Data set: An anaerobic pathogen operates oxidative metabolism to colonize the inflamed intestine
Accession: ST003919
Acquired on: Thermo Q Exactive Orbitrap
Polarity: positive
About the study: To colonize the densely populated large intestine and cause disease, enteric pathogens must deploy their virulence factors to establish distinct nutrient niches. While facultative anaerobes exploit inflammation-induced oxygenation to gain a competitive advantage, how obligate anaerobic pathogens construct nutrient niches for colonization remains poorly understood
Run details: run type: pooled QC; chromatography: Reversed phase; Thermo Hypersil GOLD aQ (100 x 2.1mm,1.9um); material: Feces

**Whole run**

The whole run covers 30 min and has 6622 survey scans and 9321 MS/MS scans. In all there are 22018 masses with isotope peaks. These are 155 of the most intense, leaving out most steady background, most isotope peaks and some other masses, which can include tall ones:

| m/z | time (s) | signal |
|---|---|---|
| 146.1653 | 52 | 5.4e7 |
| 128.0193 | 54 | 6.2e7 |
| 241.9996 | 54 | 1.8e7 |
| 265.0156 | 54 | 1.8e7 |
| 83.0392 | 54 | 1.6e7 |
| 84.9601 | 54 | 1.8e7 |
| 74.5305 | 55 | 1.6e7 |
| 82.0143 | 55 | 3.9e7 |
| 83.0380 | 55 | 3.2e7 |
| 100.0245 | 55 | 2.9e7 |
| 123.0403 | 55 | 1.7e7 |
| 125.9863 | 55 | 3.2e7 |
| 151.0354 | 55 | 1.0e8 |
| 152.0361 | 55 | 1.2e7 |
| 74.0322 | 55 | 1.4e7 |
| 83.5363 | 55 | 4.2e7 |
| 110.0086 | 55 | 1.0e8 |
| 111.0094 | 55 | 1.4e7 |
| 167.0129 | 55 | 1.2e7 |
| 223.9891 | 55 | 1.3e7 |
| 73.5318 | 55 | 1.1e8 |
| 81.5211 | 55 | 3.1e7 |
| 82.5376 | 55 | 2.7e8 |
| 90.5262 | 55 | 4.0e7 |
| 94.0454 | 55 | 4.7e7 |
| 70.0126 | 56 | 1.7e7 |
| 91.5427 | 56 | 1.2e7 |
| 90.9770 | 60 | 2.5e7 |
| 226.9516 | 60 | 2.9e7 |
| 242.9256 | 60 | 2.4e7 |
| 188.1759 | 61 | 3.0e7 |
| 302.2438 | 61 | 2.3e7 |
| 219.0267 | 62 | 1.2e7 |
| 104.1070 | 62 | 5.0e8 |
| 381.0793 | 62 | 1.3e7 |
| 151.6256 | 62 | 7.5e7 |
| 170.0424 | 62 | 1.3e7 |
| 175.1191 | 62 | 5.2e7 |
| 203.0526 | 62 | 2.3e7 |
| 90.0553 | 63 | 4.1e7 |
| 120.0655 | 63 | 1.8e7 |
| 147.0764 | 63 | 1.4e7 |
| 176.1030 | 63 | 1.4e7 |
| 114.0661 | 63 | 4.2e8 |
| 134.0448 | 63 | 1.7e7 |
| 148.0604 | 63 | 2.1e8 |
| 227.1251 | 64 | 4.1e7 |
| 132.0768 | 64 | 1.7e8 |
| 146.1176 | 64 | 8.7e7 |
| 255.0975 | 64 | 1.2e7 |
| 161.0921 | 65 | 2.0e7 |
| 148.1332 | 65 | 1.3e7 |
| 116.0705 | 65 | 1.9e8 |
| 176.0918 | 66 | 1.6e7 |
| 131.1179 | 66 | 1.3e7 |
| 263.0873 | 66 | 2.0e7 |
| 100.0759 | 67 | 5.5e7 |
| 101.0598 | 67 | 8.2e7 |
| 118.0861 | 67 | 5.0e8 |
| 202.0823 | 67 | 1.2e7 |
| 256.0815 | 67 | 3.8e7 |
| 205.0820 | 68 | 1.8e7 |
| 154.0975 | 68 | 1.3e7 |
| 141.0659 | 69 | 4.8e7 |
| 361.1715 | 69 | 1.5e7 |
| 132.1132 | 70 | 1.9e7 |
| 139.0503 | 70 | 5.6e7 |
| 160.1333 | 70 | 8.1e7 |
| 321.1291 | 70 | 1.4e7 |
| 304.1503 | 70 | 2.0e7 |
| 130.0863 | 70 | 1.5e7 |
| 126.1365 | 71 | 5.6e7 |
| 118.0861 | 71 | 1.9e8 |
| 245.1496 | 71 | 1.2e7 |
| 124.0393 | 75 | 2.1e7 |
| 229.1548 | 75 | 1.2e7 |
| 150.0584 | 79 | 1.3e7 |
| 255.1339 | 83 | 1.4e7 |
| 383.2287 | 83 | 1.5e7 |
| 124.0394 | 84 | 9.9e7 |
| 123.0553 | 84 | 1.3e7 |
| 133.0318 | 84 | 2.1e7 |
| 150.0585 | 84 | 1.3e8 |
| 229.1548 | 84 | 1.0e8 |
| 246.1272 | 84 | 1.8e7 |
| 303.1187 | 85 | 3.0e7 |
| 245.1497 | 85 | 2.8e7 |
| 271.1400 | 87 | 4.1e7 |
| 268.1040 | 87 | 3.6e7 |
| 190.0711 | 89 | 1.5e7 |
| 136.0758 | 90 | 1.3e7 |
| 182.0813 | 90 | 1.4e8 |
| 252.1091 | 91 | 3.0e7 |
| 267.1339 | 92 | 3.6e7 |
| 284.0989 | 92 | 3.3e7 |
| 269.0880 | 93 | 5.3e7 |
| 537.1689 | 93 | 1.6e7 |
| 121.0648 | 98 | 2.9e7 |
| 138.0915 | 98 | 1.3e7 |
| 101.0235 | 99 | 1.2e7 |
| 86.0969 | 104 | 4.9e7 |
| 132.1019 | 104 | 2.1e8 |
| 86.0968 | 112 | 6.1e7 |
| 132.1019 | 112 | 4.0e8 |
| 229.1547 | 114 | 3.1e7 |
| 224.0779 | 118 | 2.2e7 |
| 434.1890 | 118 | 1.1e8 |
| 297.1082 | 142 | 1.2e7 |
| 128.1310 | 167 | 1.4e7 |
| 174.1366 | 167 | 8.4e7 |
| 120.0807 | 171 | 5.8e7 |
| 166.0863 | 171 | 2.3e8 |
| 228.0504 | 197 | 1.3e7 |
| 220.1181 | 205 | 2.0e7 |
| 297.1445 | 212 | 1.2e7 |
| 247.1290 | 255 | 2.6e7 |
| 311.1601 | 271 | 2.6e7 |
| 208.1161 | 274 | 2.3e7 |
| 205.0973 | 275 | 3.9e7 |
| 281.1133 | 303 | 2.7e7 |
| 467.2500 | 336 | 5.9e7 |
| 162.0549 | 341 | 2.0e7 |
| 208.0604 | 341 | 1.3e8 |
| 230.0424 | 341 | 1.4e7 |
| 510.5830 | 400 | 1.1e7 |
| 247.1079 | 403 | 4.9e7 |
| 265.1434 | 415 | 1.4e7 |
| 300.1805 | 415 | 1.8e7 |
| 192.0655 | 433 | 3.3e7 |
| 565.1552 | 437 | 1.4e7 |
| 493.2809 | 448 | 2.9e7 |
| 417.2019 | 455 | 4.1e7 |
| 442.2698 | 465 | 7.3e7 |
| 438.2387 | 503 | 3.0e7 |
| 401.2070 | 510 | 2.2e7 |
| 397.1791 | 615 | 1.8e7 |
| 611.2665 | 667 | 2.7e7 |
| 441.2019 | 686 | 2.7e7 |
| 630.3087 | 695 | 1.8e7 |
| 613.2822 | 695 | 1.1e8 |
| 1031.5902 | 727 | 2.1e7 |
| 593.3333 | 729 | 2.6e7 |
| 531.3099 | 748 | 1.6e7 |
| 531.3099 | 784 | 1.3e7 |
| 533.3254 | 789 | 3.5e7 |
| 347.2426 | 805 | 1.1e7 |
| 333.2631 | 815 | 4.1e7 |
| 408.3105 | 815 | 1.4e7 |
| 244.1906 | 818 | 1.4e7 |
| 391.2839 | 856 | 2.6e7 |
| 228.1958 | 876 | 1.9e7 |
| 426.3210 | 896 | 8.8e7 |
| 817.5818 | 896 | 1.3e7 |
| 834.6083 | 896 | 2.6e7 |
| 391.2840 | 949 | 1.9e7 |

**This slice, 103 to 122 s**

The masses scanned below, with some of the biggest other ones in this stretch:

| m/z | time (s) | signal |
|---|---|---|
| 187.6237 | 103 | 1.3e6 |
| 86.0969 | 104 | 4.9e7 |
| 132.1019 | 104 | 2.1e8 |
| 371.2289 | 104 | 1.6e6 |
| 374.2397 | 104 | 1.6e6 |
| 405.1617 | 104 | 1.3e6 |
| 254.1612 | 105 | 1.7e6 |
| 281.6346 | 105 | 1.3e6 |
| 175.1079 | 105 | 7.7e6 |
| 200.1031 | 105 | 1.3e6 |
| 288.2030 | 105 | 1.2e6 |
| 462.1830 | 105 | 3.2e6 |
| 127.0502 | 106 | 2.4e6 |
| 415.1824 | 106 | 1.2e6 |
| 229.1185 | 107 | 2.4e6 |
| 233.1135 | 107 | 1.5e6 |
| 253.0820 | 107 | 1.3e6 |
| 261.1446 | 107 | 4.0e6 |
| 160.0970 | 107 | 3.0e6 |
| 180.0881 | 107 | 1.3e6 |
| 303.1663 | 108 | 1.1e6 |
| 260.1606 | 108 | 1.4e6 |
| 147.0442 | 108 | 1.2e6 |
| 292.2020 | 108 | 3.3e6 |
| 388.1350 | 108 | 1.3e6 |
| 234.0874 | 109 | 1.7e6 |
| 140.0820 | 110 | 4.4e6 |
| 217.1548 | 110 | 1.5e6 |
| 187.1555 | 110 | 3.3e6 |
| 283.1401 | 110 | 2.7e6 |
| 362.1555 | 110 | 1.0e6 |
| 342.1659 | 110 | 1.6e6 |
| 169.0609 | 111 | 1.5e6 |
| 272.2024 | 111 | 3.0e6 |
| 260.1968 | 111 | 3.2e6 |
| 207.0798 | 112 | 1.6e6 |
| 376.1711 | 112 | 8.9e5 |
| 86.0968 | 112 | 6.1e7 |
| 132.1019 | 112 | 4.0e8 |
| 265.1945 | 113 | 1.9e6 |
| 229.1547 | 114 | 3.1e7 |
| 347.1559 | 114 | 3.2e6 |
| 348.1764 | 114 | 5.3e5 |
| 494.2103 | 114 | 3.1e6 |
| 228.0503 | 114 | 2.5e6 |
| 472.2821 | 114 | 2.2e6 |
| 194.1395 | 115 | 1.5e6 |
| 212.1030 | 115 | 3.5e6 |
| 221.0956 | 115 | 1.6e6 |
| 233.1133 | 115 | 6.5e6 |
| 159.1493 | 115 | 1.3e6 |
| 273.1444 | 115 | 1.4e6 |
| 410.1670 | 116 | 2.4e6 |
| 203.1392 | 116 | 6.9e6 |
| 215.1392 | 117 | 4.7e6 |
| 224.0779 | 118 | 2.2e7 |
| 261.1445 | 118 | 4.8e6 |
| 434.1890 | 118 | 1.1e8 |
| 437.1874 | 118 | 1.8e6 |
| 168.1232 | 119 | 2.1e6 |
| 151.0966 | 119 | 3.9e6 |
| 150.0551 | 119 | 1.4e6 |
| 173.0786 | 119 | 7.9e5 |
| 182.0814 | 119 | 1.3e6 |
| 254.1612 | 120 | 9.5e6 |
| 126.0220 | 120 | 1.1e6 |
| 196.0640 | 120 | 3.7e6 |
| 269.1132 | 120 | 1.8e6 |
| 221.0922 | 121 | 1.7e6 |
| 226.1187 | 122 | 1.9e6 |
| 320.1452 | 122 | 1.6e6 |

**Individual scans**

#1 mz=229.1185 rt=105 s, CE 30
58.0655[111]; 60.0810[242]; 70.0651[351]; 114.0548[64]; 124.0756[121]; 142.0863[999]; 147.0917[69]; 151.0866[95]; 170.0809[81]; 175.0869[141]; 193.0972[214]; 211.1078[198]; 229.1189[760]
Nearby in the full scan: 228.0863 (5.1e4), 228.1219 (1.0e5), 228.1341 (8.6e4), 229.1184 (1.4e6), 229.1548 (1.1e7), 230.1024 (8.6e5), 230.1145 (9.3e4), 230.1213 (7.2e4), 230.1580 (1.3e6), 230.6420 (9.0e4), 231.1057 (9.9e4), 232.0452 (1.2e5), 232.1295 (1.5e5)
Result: Composition C10H17N2O4+; not identified further.
Assigned peaks:
58.0655: C3H8N+
60.0810: C3H10N+
70.0651: C4H8N+
114.0548: C5H8NO2+
124.0756: C7H10NO+
142.0863: C7H12NO2+ (C3H5NO2 lost)
147.0917: C9H11N2+
151.0866: C8H11N2O+ (C2H6O3 lost)
170.0809: C8H12NO3+ (C2H5NO lost)
175.0869: C10H11N2O+ (3 H2O lost)
193.0972: C10H13N2O2+ (2 H2O lost)
211.1078: C10H15N2O3+ (H2O lost)
229.1189: precursor

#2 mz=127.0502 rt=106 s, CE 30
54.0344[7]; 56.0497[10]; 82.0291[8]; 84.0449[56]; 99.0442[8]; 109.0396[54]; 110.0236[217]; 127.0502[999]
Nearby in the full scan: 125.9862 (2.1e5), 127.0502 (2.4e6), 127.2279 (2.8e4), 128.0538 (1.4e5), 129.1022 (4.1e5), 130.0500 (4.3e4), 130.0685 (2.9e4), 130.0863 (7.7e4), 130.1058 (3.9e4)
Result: [M+H]+ of Thymine (C5H6N2O2); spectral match. n1cc(C)c(O)nc1O. (Organoheterocyclic compounds / Diazines).
Assigned peaks:
54.0344: C3H4N+ (C2H3NO2 lost)
56.0497: C3H6N+ (C2HNO2 lost)
82.0291: C4H4NO+ (CH3NO lost)
84.0449: C4H6NO+ (HNCO lost)
109.0396: C5H5N2O+ (H2O lost)
110.0236: C5H4NO2+ (NH3 lost)
127.0502: precursor

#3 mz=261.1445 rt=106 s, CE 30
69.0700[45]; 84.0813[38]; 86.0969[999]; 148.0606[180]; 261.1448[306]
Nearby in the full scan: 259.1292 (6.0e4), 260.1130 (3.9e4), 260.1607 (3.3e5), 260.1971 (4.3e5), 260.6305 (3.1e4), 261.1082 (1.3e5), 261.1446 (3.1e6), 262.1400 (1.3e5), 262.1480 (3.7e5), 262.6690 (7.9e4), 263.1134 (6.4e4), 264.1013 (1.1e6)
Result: [M+H]+, C11H20N2O5, CC(C)CC(N)C(=O)NC(CCC(=O)O)C(=O)O, Leu-Glu [level 2] The isomer Isoleucylglutamate (CCC(C)C(N)C(=O)NC(CCC(=O)O)C(=O)O) fits about as well. Compound class: Carboxylic acids and derivatives.
Assigned peaks:
69.0700: C5H9+
84.0813: C5H10N+
86.0969: C5H12N+
148.0606: C5H10NO4+
261.1448: precursor

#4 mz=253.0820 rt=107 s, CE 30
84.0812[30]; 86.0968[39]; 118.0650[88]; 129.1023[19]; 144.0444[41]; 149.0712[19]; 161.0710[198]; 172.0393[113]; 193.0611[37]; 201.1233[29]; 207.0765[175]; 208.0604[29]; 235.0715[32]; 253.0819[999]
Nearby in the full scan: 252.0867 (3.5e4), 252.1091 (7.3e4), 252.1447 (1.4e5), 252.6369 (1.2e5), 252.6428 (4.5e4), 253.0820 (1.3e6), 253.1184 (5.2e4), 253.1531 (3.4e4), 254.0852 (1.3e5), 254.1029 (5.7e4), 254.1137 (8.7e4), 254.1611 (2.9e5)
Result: Composition C11H13N2O5+; not identified further.
Assigned peaks:
84.0812: C5H10N+
118.0650: C8H8N+
144.0444: C9H6NO+
149.0712: C8H9N2O+
161.0710: C9H9N2O+ (C2H4O4 lost)
172.0393: C10H6NO2+
193.0611: C9H9N2O3+ (C2H4O2 lost)
207.0765: C10H11N2O3+ (CH2O2 lost)
208.0604: C10H10NO4+ (CH3NO lost)
235.0715: C11H11N2O4+ (H2O lost)
253.0819: precursor

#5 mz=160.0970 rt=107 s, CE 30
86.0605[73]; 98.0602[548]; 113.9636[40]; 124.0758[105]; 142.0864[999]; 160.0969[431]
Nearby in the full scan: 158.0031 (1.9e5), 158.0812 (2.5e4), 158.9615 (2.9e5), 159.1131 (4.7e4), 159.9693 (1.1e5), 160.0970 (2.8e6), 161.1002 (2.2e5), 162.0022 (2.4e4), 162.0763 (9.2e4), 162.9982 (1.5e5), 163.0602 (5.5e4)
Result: C7H14NO3+; most likely C7H13NO3 as [M+H]+. No structure assigned. Class: Pyrrolidines.
Assigned peaks:
86.0605: C4H8NO+ (C3H6O2 lost)
98.0602: C5H8NO+ (C2H6O2 lost)
124.0758: C7H10NO+ (2 H2O lost)
142.0864: C7H12NO2+ (H2O lost)
160.0969: precursor
Candidates for C7H13NO3 [M+H]+, with the chance of each:
1-(2,3-dihydroxypropyl)pyrrolidin-2-one, O=C1CCCN1CC(O)CO (in silico), p=0.17
other, p=0.83

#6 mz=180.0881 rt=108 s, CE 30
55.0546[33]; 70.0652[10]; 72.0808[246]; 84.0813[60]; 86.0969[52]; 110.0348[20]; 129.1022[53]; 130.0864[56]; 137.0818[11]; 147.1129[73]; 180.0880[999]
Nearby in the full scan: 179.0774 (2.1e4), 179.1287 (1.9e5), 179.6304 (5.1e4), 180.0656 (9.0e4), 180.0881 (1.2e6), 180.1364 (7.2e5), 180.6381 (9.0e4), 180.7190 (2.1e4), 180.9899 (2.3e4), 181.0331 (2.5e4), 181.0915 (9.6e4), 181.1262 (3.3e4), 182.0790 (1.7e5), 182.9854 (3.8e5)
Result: Best ion formula, uncertain: C7H10N5O+. This spectrum alone may not be enough to confirm it.

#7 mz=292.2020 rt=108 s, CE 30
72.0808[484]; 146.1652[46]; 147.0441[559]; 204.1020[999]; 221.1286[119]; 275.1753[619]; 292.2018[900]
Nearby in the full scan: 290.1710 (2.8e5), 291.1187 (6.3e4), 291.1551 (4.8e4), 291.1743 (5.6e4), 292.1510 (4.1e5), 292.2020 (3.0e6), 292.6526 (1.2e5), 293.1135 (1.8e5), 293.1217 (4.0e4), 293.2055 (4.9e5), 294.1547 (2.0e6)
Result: C16H26N3O2+; most likely C16H25N3O2 as [M+H]+. No structure assigned.
Assigned peaks:
72.0808: C4H10N+
146.1652: C7H20N3+
147.0441: C9H7O2+
204.1020: C12H14NO2+ (C4H12N2 lost)
221.1286: C12H17N2O2+ (C4H9N lost)
275.1753: C16H23N2O2+ (NH3 lost)
292.2018: precursor
Candidates for C16H25N3O2 [M+H]+, with the chance of each:
NCCCCNCCCNC(=O)C=Cc1ccc(O)cc1 (in silico), p=0.19
p-Coumaroyl spermidine, NCCCNCCCCNC(=O)C=Cc1ccc(O)cc1, p=0.13
other, p=0.68

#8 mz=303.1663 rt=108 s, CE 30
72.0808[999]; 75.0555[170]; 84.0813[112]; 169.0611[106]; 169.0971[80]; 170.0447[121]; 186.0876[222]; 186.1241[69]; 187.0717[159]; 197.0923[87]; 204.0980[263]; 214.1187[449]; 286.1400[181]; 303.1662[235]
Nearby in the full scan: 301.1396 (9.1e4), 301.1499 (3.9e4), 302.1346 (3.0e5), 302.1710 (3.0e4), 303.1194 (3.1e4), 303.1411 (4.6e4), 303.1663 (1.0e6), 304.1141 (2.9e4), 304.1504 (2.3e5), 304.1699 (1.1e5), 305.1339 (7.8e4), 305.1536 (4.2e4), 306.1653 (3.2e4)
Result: C12H23N4O5+; most likely C12H22N4O5 as [M+H]+. No structure assigned.
Assigned peaks:
72.0808: C4H10N+
75.0555: C2H7N2O+
84.0813: C5H10N+
169.0611: C7H9N2O3+
169.0971: C8H13N2O2+
170.0447: C7H8NO4+
186.0876: C7H12N3O3+
186.1241: C8H16N3O2+
187.0717: C7H11N2O4+
197.0923: C9H13N2O3+
204.0980: C7H14N3O4+ (C5H9NO lost)
214.1187: C9H16N3O3+ (C3H7NO2 lost)
286.1400: C12H20N3O5+ (NH3 lost)
303.1662: precursor
Candidates for C12H22N4O5 [M+H]+, with the chance of each:
Val-Asn-Ala, CC(NC(=O)C(CC(N)=O)NC(=O)C(N)C(C)C)C(=O)O, p=0.10
other, p=0.90

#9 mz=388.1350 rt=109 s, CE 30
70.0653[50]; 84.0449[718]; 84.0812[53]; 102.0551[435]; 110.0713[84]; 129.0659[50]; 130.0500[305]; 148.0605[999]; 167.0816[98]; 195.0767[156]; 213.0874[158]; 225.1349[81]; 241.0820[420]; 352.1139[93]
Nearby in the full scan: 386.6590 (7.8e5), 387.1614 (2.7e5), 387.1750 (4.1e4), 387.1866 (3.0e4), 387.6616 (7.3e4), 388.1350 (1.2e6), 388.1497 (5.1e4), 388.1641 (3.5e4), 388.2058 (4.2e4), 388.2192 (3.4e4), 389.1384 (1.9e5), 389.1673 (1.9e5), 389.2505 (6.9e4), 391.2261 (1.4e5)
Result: C15H22N3O9+; most likely C15H21N3O9 as [M+H]+. No structure assigned.
Assigned peaks:
70.0653: C4H8N+
84.0449: C4H6NO+
84.0812: C5H10N+
102.0551: C4H8NO2+
110.0713: C5H8N3+
129.0659: C5H9N2O2+
130.0500: C5H8NO3+
148.0605: C5H10NO4+
167.0816: C8H11N2O2+
195.0767: C9H11N2O3+
213.0874: C9H13N2O4+
241.0820: C10H13N2O5+
352.1139: C15H18N3O7+ (2 H2O lost)
Candidates, with the chance of each:
O=C(O)CCC(NC(=O)C(CCC(=O)O)NC(=O)C1CCC(=O)N1)C(=O)O as [M+H]+ (in silico), p=0.15
H-Glu-Glu-Glu-OH, NC(CCC(=O)O)C(=O)NC(CCC(=O)O)C(=O)NC(CCC(=O)O)C(=O)O as [M+H-H2O]+, p=0.11
other, p=0.74

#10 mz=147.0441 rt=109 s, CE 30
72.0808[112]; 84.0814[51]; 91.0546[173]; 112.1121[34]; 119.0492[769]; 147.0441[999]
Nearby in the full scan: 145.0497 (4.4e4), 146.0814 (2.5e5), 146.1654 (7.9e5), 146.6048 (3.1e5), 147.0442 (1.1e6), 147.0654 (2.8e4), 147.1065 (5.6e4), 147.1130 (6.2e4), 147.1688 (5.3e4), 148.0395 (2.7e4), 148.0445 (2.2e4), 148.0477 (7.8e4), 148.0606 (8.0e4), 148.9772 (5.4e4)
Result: Composition C9H7O2+; not identified further.
Assigned peaks:
91.0546: C7H7+ (C2O2 lost)
119.0492: C8H7O+ (CO lost)
147.0441: precursor

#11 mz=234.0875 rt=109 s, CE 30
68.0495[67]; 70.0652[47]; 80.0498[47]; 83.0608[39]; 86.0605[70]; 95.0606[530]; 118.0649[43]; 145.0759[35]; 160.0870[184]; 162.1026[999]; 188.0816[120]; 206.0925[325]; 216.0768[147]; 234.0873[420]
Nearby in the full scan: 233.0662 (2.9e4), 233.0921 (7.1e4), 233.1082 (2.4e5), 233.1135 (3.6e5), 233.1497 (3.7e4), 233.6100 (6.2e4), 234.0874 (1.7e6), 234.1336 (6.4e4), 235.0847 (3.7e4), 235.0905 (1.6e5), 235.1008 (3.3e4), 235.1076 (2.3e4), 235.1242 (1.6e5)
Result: C11H12N3O3+; most likely C11H11N3O3 as [M+H]+. No structure assigned. Class: Carboxylic acids and derivatives.
Assigned peaks:
68.0495: C4H6N+
70.0652: C4H8N+
80.0498: C5H6N+
86.0605: C4H8NO+
95.0606: C5H7N2+
118.0649: C8H8N+
160.0870: C9H10N3+ (C2H2O3 lost)
162.1026: C9H12N3+ (C2O3 lost)
188.0816: C10H10N3O+ (CH2O2 lost)
206.0925: C10H12N3O2+ (CO lost)
216.0768: C11H10N3O2+ (H2O lost)
234.0873: precursor
Candidates for C11H11N3O3 [M+H]+, with the chance of each:
O=Cc1cccn1C(Cc1cnc[nH]1)C(=O)O (in silico), p=0.19
other, p=0.81

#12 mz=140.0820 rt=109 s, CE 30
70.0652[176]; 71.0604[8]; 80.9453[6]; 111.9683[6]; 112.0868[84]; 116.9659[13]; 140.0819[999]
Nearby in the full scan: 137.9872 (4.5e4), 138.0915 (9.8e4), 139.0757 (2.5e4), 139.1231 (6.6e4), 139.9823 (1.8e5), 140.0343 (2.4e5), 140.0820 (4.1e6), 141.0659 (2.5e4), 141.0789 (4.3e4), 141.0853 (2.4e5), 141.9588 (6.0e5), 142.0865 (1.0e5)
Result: C6H10N3O+; most likely C6H9N3O as [M+H]+. No structure assigned.
Assigned peaks:
70.0652: C4H8N+ (C2H2N2O lost)
71.0604: C3H7N2+ (C3H3NO lost)
112.0868: C5H10N3+ (CO lost)
140.0819: precursor

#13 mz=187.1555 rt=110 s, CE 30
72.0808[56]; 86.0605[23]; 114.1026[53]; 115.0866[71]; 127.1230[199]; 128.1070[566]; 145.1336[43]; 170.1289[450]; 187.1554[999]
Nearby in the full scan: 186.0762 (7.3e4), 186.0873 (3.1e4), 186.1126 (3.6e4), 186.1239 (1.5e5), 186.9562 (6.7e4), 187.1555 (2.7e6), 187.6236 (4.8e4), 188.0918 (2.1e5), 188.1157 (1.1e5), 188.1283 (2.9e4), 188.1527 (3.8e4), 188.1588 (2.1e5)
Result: C8H19N4O+; most likely C8H18N4O as [M+H]+. No structure assigned. Class: Carboxylic acids and derivatives.
Assigned peaks:
72.0808: C4H10N+
86.0605: C4H8NO+
114.1026: C5H12N3+ (C3H7NO lost)
115.0866: C5H11N2O+ (C3H8N2 lost)
127.1230: C7H15N2+ (CH4N2O lost)
128.1070: C7H14NO+ (CH5N3 lost)
145.1336: C7H17N2O+ (CH2N2 lost)
170.1289: C8H16N3O+ (NH3 lost)
187.1554: precursor
Candidates for C8H18N4O [M+H]+, with the chance of each:
C3:0 Agmatine, CCC(=O)NCCCCNC(=N)N, p=0.38
CC(=O)CNCCCCNC(=N)N, p=0.12
CCC(=O)NC(=N)NCCCCN (in silico), p=0.04
other, p=0.46

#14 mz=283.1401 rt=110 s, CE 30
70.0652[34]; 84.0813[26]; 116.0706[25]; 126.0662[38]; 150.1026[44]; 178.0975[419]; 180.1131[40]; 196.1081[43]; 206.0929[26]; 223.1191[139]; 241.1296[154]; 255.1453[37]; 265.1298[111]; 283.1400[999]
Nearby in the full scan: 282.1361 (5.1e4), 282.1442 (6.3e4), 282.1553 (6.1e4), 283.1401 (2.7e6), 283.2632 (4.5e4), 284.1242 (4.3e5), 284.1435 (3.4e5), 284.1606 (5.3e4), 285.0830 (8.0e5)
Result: C12H19N4O4+; most likely C12H18N4O4 as [M+H]+. No structure assigned. Class: Carboxylic acids and derivatives.
Assigned peaks:
70.0652: C4H8N+
84.0813: C5H10N+
116.0706: C5H10NO2+
126.0662: C5H8N3O+
150.1026: C8H12N3+
178.0975: C9H12N3O+
180.1131: C9H14N3O+
196.1081: C9H14N3O2+ (C3H5NO2 lost)
206.0929: C10H12N3O2+ (C2H7NO2 lost)
223.1191: C10H15N4O2+ (C2H4O2 lost)
241.1296: C10H17N4O3+ (C2H2O lost)
255.1453: C11H19N4O3+ (CO lost)
265.1298: C12H17N4O3+ (H2O lost)
283.1400: precursor

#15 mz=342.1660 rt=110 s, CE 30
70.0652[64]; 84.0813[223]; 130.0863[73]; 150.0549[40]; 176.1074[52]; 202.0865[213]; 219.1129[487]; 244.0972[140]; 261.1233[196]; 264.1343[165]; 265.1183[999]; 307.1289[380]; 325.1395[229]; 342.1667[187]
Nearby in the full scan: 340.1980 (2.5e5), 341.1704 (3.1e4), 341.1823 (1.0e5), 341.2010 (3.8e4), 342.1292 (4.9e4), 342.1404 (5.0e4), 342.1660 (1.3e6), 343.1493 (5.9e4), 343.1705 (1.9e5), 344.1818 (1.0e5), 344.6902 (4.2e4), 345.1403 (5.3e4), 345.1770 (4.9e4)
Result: Best ion formula, uncertain: C15H24N3O6+. This spectrum alone may not be enough to confirm it.
Assigned peaks:
70.0652: C4H8N+
84.0813: C5H10N+
130.0863: C6H12NO2+
150.0549: C8H8NO2+
176.1074: C11H14NO+
202.0865: C12H12NO2+
219.1129: C12H15N2O2+
244.0972: C14H14NO3+
261.1233: C14H17N2O3+
264.1343: C13H18N3O3+ (C2H6O3 lost)
265.1183: C13H17N2O4+ (C2H7NO2 lost)
307.1289: C15H19N2O5+ (H2O + NH3 lost)
325.1395: C15H21N2O6+ (NH3 lost)
342.1667: precursor

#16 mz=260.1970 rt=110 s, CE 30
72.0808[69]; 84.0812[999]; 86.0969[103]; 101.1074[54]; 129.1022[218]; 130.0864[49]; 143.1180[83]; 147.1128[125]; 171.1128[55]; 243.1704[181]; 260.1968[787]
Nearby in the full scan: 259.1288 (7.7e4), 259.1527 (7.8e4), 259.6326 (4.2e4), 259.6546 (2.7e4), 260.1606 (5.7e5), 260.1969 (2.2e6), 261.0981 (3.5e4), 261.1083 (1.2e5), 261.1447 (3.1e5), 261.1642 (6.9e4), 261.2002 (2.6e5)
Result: H-Lys-Leu-OH, C12H25N3O3, [M+H]+, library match (level 2). SMILES CC(C)CC(NC(=O)C(N)CCCCN)C(=O)O Alternative with the same formula: Lysyl-Isoleucine (CCC(C)C(NC(=O)C(N)CCCCN)C(=O)O). Compound class: Carboxylic acids and derivatives.
Assigned peaks:
84.0812: C5H10N+
86.0969: C5H12N+
101.1074: C5H13N2+
129.1022: C6H13N2O+
130.0864: C6H12NO2+
147.1128: C6H15N2O2+
243.1704: C12H23N2O3+ (NH3 lost)
260.1968: precursor

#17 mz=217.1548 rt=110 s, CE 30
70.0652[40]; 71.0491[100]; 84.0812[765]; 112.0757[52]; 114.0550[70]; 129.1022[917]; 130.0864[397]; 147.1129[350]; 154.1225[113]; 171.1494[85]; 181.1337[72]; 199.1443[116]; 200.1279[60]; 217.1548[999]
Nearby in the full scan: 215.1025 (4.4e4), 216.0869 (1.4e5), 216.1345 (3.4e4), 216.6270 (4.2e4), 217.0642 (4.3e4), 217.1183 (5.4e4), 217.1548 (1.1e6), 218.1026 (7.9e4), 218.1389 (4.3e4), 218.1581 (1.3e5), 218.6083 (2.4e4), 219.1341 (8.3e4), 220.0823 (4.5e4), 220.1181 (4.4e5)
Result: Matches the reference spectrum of Lys-C4:0. Formula C10H20N2O3, ion [M+H]+, structure CCCC(=O)NC(CCCCN)C(=O)O. Ambiguous: C4:0 N-Acyl Lysine (CCCC(=O)NCCCCC(N)C(=O)O) fits too.
Assigned peaks:
71.0491: C4H7O+
84.0812: C5H10N+
112.0757: C6H10NO+
129.1022: C6H13N2O+ (C4H8O2 lost)
130.0864: C6H12NO2+ (C4H9NO lost)
147.1129: C6H15N2O2+ (C4H6O lost)
154.1225: C9H16NO+ (CH5NO2 lost)
171.1494: C9H19N2O+ (CH2O2 lost)
181.1337: C10H17N2O+ (2 H2O lost)
199.1443: C10H19N2O2+ (H2O lost)
200.1279: C10H18NO3+ (NH3 lost)
217.1548: precursor

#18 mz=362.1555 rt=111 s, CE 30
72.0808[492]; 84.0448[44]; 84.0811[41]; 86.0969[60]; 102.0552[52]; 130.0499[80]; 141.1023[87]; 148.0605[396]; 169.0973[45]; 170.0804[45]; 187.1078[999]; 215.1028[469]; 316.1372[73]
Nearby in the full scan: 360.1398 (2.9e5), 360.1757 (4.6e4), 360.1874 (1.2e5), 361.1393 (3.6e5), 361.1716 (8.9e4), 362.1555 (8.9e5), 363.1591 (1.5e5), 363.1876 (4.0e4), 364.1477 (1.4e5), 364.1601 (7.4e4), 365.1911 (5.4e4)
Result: Tentatively Asp-Val-Glu, CC(C)C(NC(=O)C(N)CC(=O)O)C(=O)NC(CCC(=O)O)C(=O)O or a related isomer (C14H23N3O8, [M+H]+). Class: Polypeptides.
Assigned peaks:
72.0808: C4H10N+
84.0448: C4H6NO+
84.0811: C5H10N+
86.0969: C5H12N+
102.0552: C4H8NO2+
130.0499: C5H8NO3+
141.1023: C7H13N2O+
148.0605: C5H10NO4+
169.0973: C8H13N2O2+
170.0804: C8H12NO3+
187.1078: C8H15N2O3+
215.1028: C9H15N2O4+
Candidates for C14H23N3O8 [M+H]+, with the chance of each:
Asp-Val-Glu, CC(C)C(NC(=O)C(N)CC(=O)O)C(=O)NC(CCC(=O)O)C(=O)O, p=0.42
Val-Asp-Glu, CC(C)C(N)C(=O)NC(CC(=O)O)C(=O)NC(CCC(=O)O)C(=O)O, p=0.07
other, p=0.51

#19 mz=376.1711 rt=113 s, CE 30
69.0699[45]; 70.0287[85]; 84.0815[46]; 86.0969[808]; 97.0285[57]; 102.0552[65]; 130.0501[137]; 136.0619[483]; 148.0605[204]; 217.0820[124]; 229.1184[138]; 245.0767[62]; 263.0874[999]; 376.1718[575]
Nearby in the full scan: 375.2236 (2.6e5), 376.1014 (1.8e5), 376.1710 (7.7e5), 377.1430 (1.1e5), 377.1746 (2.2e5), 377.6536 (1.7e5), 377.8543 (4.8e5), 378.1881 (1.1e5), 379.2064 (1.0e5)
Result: Tentatively Ile-Asp-Glu, CCC(C)C(N)C(=O)NC(CC(=O)O)C(=O)NC(CCC(=O)O)C(=O)O or a related isomer (C15H25N3O8, [M+H]+). Class: Polypeptides.
Assigned peaks:
69.0699: C5H9+
70.0287: C3H4NO+
84.0815: C5H10N+
86.0969: C5H12N+
97.0285: C5H5O2+
102.0552: C4H8NO2+
130.0501: C5H8NO3+
148.0605: C5H10NO4+
217.0820: C8H13N2O5+
229.1184: C10H17N2O4+
245.0767: C9H13N2O6+
263.0874: C9H15N2O7+
376.1718: precursor
Candidates for C15H25N3O8 [M+H]+, with the chance of each:
Ile-Asp-Glu, CCC(C)C(N)C(=O)NC(CC(=O)O)C(=O)NC(CCC(=O)O)C(=O)O, p=0.38
Leu-Asp-Glu, CC(C)CC(N)C(=O)NC(CC(=O)O)C(=O)NC(CCC(=O)O)C(=O)O, p=0.05
other, p=0.57

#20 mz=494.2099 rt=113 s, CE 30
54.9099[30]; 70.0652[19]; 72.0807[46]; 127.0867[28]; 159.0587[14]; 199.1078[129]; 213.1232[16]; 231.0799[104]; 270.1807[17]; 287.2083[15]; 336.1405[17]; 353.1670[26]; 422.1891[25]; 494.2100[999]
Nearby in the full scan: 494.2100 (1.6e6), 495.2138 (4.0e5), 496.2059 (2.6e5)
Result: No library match. Formula: undetermined. Low-mass fragments fit 127.0867 C6H11N2O+, 72.0807 C4H10N+, 70.0652 C4H8N+.

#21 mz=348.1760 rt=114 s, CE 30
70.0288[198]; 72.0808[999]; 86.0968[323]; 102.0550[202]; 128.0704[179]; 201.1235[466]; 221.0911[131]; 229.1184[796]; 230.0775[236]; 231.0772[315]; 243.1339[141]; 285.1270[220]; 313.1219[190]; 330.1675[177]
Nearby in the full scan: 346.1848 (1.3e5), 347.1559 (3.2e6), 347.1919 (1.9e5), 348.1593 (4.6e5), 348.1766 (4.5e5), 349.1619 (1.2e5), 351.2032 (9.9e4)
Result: Best ion formula, uncertain: C14H26N3O7+. The spectrum may be mixed.
Assigned peaks:
70.0288: C3H4NO+
72.0808: C4H10N+
86.0968: C5H12N+
102.0550: C4H8NO2+
128.0704: C6H10NO2+
201.1235: C9H17N2O3+
229.1184: C10H17N2O4+
230.0775: C8H12N3O5+
231.0772: C12H11N2O3+
243.1339: C11H19N2O4+

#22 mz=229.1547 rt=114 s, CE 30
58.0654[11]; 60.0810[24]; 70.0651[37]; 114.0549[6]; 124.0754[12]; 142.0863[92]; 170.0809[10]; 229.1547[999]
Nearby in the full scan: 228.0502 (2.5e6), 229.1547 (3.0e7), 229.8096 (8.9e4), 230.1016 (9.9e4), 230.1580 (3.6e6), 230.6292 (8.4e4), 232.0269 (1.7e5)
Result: [M]+ of C11H21N2O3, probably Tmap, CC(C(=O)N1CCCC1C(=O)[O-])[N+](C)(C)C. Class: Carboxylic acids and derivatives.
Assigned peaks:
58.0654: C3H8N+
60.0810: C3H10N+ protonated trimethylamine
70.0651: C4H8N+ pyrrolinium (proline/pyrrolidine immonium)
114.0549: C5H8NO2+
124.0754: C7H10NO+
142.0863: C7H12NO2+ (C4H9NO lost)
170.0809: C8H12NO3+ (C3H9N lost)
229.1547: precursor
Candidates for C11H20N2O3 [M]+, with the chance of each:
Tmap, CC(C(=O)N1CCCC1C(=O)[O-])[N+](C)(C)C, p=0.71
other, p=0.29

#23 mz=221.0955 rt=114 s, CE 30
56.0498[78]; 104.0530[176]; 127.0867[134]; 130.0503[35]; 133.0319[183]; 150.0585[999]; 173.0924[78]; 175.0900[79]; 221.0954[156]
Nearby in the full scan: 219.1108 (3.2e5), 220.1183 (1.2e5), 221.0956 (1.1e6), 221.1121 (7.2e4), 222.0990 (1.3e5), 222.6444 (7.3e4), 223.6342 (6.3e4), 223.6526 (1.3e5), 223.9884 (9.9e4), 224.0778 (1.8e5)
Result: Likely Alanyl-methionine, CSCCC(NC(=O)C(C)N)C(=O)O or a close isomer (C8H16N2O3S, [M+H]+). Class: Carboxylic acids and derivatives.
Assigned peaks:
56.0498: C3H6N+
104.0530: C4H10NS+
127.0867: C6H11N2O+ (C2H6O2S lost)
133.0319: C5H9O2S+ (C3H8N2O lost)
150.0585: C5H12NO2S+ (C3H5NO lost)
173.0924: C7H13N2O3+ (CH4S lost)
175.0900: C7H15N2OS+ (CH2O2 lost)
221.0954: precursor

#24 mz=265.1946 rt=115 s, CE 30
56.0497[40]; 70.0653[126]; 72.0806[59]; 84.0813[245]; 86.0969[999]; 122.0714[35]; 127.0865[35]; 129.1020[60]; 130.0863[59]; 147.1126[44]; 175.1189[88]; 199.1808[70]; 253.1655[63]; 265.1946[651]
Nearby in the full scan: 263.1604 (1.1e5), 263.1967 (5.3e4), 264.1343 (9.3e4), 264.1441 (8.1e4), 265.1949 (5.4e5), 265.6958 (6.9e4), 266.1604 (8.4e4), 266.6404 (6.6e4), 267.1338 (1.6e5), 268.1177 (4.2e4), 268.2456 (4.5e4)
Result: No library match. Candidate ion formulas, none certain: C12H29N2O2S+, score 0.37. Low-mass fragments fit 86.0969 C5H12N+, 72.0806 C4H10N+.

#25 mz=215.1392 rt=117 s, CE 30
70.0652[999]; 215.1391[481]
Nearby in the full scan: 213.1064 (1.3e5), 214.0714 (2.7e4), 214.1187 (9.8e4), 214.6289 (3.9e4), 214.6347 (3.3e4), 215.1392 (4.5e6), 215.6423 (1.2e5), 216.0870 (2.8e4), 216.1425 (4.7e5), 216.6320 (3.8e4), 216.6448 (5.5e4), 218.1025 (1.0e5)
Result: Tentatively H-Pro-Val-OH, CC(C)C(NC(=O)C1CCCN1)C(=O)O or a related isomer (C10H18N2O3, [M+H]+). Class: Carboxylic acids and derivatives.
Assigned peaks:
70.0652: C4H8N+
215.1391: precursor

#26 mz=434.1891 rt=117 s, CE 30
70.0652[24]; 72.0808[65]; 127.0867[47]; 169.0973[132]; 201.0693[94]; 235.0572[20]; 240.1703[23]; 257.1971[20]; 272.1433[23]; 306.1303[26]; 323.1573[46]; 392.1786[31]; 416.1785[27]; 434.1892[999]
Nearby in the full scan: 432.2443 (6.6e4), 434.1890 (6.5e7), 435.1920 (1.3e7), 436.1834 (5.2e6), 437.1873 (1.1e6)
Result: C17H32N5O4S2+; most likely C17H31N5O4S2 as [M+H]+. No structure assigned. Class: Carboxylic acids and derivatives.
Assigned peaks:
70.0652: C4H8N+
72.0808: C4H10N+
127.0867: C6H11N2O+
169.0973: C8H13N2O2+
240.1703: C12H22N3O2+
257.1971: C12H25N4O2+
272.1433: C12H22N3O2S+
306.1303: C12H24N3O2S2+
323.1573: C12H27N4O2S2+
392.1786: C15H30N5O3S2+ (C2H2O lost)
416.1785: C17H30N5O3S2+ (H2O lost)
434.1892: precursor

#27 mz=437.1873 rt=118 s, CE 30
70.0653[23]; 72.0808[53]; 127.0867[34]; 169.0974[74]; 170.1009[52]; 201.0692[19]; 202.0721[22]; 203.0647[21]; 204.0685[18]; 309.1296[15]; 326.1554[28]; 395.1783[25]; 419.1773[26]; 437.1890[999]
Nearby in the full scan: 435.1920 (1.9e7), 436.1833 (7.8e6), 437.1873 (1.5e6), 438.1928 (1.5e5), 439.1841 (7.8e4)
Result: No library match. Formula: undetermined. Losses from the precursor: H2O to 419.1773. Low-mass fragments fit 169.0974 C8H13N2O2+, 127.0867 C6H11N2O+, 72.0808 C4H10N+, 70.0653 C4H8N+.

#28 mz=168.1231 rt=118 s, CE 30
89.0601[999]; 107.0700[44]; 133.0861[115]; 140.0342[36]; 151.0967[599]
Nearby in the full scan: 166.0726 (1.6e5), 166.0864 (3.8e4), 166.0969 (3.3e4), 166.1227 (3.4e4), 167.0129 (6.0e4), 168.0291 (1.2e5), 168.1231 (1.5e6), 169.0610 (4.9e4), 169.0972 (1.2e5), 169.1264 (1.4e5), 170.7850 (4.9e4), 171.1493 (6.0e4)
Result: [M+NH4]+ of C6H14O4, probably Triethylene glycol, OCCOCCOCCO. Class: Organooxygen compounds.
Assigned peaks:
89.0601: C4H9O2+
107.0700: C4H11O3+ (C2H7NO lost)
133.0861: C6H13O3+ (H2O + NH3 lost)
151.0967: C6H15O4+ (NH3 lost)
Candidates for C6H14O4 [M+NH4]+, with the chance of each:
Triethylene glycol, OCCOCCOCCO, p=0.81
other, p=0.19

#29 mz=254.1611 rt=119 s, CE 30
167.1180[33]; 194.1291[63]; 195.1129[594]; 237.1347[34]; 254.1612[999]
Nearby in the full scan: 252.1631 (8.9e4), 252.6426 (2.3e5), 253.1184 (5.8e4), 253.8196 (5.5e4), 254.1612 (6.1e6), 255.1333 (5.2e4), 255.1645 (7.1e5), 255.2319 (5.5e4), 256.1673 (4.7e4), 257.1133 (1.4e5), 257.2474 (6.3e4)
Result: Tentatively Verpacamide A, NC(N)=NCCCC1NC(=O)C2CCCN2C1=O or a related isomer (C11H19N5O2, [M+H]+). Class: Carboxylic acids and derivatives.
Assigned peaks:
167.1180: C9H15N2O+ (C2H5N3O lost)
194.1291: C10H16N3O+ (CH4N2O lost)
195.1129: C10H15N2O2+ (CH5N3 lost)
237.1347: C11H17N4O2+ (NH3 lost)
254.1612: precursor

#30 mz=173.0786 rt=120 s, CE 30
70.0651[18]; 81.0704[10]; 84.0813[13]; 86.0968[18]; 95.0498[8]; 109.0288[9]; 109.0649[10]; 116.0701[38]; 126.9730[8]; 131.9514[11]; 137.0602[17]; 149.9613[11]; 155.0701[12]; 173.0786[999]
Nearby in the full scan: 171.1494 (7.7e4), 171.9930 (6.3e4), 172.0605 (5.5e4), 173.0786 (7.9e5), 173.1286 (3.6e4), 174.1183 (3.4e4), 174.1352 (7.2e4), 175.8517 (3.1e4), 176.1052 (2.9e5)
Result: Appears at about the same time as scan 28, and the two masses fit one molecule, C6H14O4, as [M+NH4]+ there and [M+Na]+ here. Going by this scan only: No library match. Formula: undetermined. Low-mass fragments fit 70.0651 C4H8N+.

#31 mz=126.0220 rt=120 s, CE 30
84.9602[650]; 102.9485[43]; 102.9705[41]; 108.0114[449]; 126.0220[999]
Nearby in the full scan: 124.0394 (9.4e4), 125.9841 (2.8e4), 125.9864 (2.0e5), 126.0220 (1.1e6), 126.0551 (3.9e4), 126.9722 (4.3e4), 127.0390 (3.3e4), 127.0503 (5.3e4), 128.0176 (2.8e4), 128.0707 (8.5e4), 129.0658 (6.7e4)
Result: Composition C2H8NO3S+; not identified further.

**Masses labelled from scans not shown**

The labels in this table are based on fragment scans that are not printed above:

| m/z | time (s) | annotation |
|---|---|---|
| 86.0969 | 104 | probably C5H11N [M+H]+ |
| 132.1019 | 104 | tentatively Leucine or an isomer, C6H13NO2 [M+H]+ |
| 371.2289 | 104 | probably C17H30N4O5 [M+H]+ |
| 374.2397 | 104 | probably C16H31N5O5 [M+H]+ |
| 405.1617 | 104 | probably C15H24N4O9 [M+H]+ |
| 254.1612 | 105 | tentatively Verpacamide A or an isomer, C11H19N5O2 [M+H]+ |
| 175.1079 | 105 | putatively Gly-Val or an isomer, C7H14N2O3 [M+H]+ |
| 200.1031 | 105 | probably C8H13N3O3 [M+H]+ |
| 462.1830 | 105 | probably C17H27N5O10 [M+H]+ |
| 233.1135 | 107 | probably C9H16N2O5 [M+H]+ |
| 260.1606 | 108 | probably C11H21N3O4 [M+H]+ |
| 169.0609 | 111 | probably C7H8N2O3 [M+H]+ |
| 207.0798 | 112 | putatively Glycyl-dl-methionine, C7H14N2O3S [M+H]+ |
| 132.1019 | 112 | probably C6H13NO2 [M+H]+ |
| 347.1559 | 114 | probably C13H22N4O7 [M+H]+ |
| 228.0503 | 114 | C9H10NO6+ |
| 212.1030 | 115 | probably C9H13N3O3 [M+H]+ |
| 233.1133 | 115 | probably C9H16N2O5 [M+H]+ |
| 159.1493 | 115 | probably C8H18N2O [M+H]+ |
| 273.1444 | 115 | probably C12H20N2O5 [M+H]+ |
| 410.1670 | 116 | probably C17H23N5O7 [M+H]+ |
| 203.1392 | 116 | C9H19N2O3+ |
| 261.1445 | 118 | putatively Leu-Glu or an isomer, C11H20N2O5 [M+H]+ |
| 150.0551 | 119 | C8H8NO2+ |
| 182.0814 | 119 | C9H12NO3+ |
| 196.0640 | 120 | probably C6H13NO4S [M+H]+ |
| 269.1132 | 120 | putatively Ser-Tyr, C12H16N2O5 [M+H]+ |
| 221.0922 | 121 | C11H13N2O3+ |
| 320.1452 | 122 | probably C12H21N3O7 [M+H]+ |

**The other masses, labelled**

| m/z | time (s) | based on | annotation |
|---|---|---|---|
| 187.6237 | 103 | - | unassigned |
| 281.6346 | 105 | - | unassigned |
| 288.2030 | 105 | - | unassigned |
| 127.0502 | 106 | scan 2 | putatively Thymine, C5H6N2O2 [M+H]+ |
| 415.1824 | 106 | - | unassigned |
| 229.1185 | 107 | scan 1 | C10H17N2O4+ |
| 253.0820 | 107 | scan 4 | C11H13N2O5+ |
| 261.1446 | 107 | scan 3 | putatively Leu-Glu or an isomer, C11H20N2O5 [M+H]+ |
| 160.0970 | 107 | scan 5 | probably C7H13NO3 [M+H]+ |
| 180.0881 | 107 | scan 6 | tentatively C7H10N5O+ |
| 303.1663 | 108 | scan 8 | probably C12H22N4O5 [M+H]+ |
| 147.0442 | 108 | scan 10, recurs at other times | C9H7O2+ (perhaps background, or a peak's tail) |
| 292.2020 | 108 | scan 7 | probably C16H25N3O2 [M+H]+ |
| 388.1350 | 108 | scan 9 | probably C15H21N3O9 [M+H]+ |
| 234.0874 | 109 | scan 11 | probably C11H11N3O3 [M+H]+ |
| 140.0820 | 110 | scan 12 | probably C6H9N3O [M+H]+ |
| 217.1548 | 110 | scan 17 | putatively Lys-C4:0 or an isomer, C10H20N2O3 [M+H]+ |
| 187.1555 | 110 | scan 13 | probably C8H18N4O [M+H]+ |
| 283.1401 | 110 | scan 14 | probably C12H18N4O4 [M+H]+ |
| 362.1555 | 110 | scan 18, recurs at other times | tentatively Asp-Val-Glu or an isomer, C14H23N3O8 [M+H]+ (perhaps background, or a peak's tail) |
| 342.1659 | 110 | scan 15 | tentatively C15H24N3O6+ |
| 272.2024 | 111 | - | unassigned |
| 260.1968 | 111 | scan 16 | putatively H-Lys-Leu-OH or an isomer, C12H25N3O3 [M+H]+ |
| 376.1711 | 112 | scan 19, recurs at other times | tentatively Ile-Asp-Glu or an isomer, C15H25N3O8 [M+H]+ (perhaps background, or a peak's tail) |
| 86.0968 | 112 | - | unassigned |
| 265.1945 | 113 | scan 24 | unassigned |
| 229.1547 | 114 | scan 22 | likely Tmap, C11H21N2O3 [M]+ |
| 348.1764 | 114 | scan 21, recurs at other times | tentatively C14H26N3O7+ (the spectrum may be mixed) (perhaps background, or a peak's tail) |
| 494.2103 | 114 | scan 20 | unassigned |
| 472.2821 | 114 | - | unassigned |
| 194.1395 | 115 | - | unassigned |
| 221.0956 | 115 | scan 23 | likely Alanyl-methionine or an isomer, C8H16N2O3S [M+H]+ |
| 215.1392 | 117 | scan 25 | tentatively H-Pro-Val-OH or an isomer, C10H18N2O3 [M+H]+ |
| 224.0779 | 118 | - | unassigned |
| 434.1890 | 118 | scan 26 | probably C17H31N5O4S2 [M+H]+ |
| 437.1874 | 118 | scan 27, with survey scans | probably an isotope peak of 434.1890 |
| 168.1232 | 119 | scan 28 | likely Triethylene glycol, C6H14O4 [M+NH4]+, usually a lab contaminant |
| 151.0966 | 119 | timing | probably [M+H]+ of the molecule that gives 168.1232 (likely Triethylene glycol), usually a lab contaminant |
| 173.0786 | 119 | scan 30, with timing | probably [M+Na]+ of the molecule that gives 168.1232 (likely Triethylene glycol), usually a lab contaminant |
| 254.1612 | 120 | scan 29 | tentatively Verpacamide A or an isomer, C11H19N5O2 [M+H]+ |
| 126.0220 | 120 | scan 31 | probably C2H8NO3S+ |
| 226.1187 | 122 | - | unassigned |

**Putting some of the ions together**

- At 119 s, 3 masses probably come from one molecule, likely Triethylene glycol (C6H14O4), usually a lab contaminant: 168.1232 [M+NH4]+, 151.0966 [M+H]+ and 173.0786 [M+Na]+.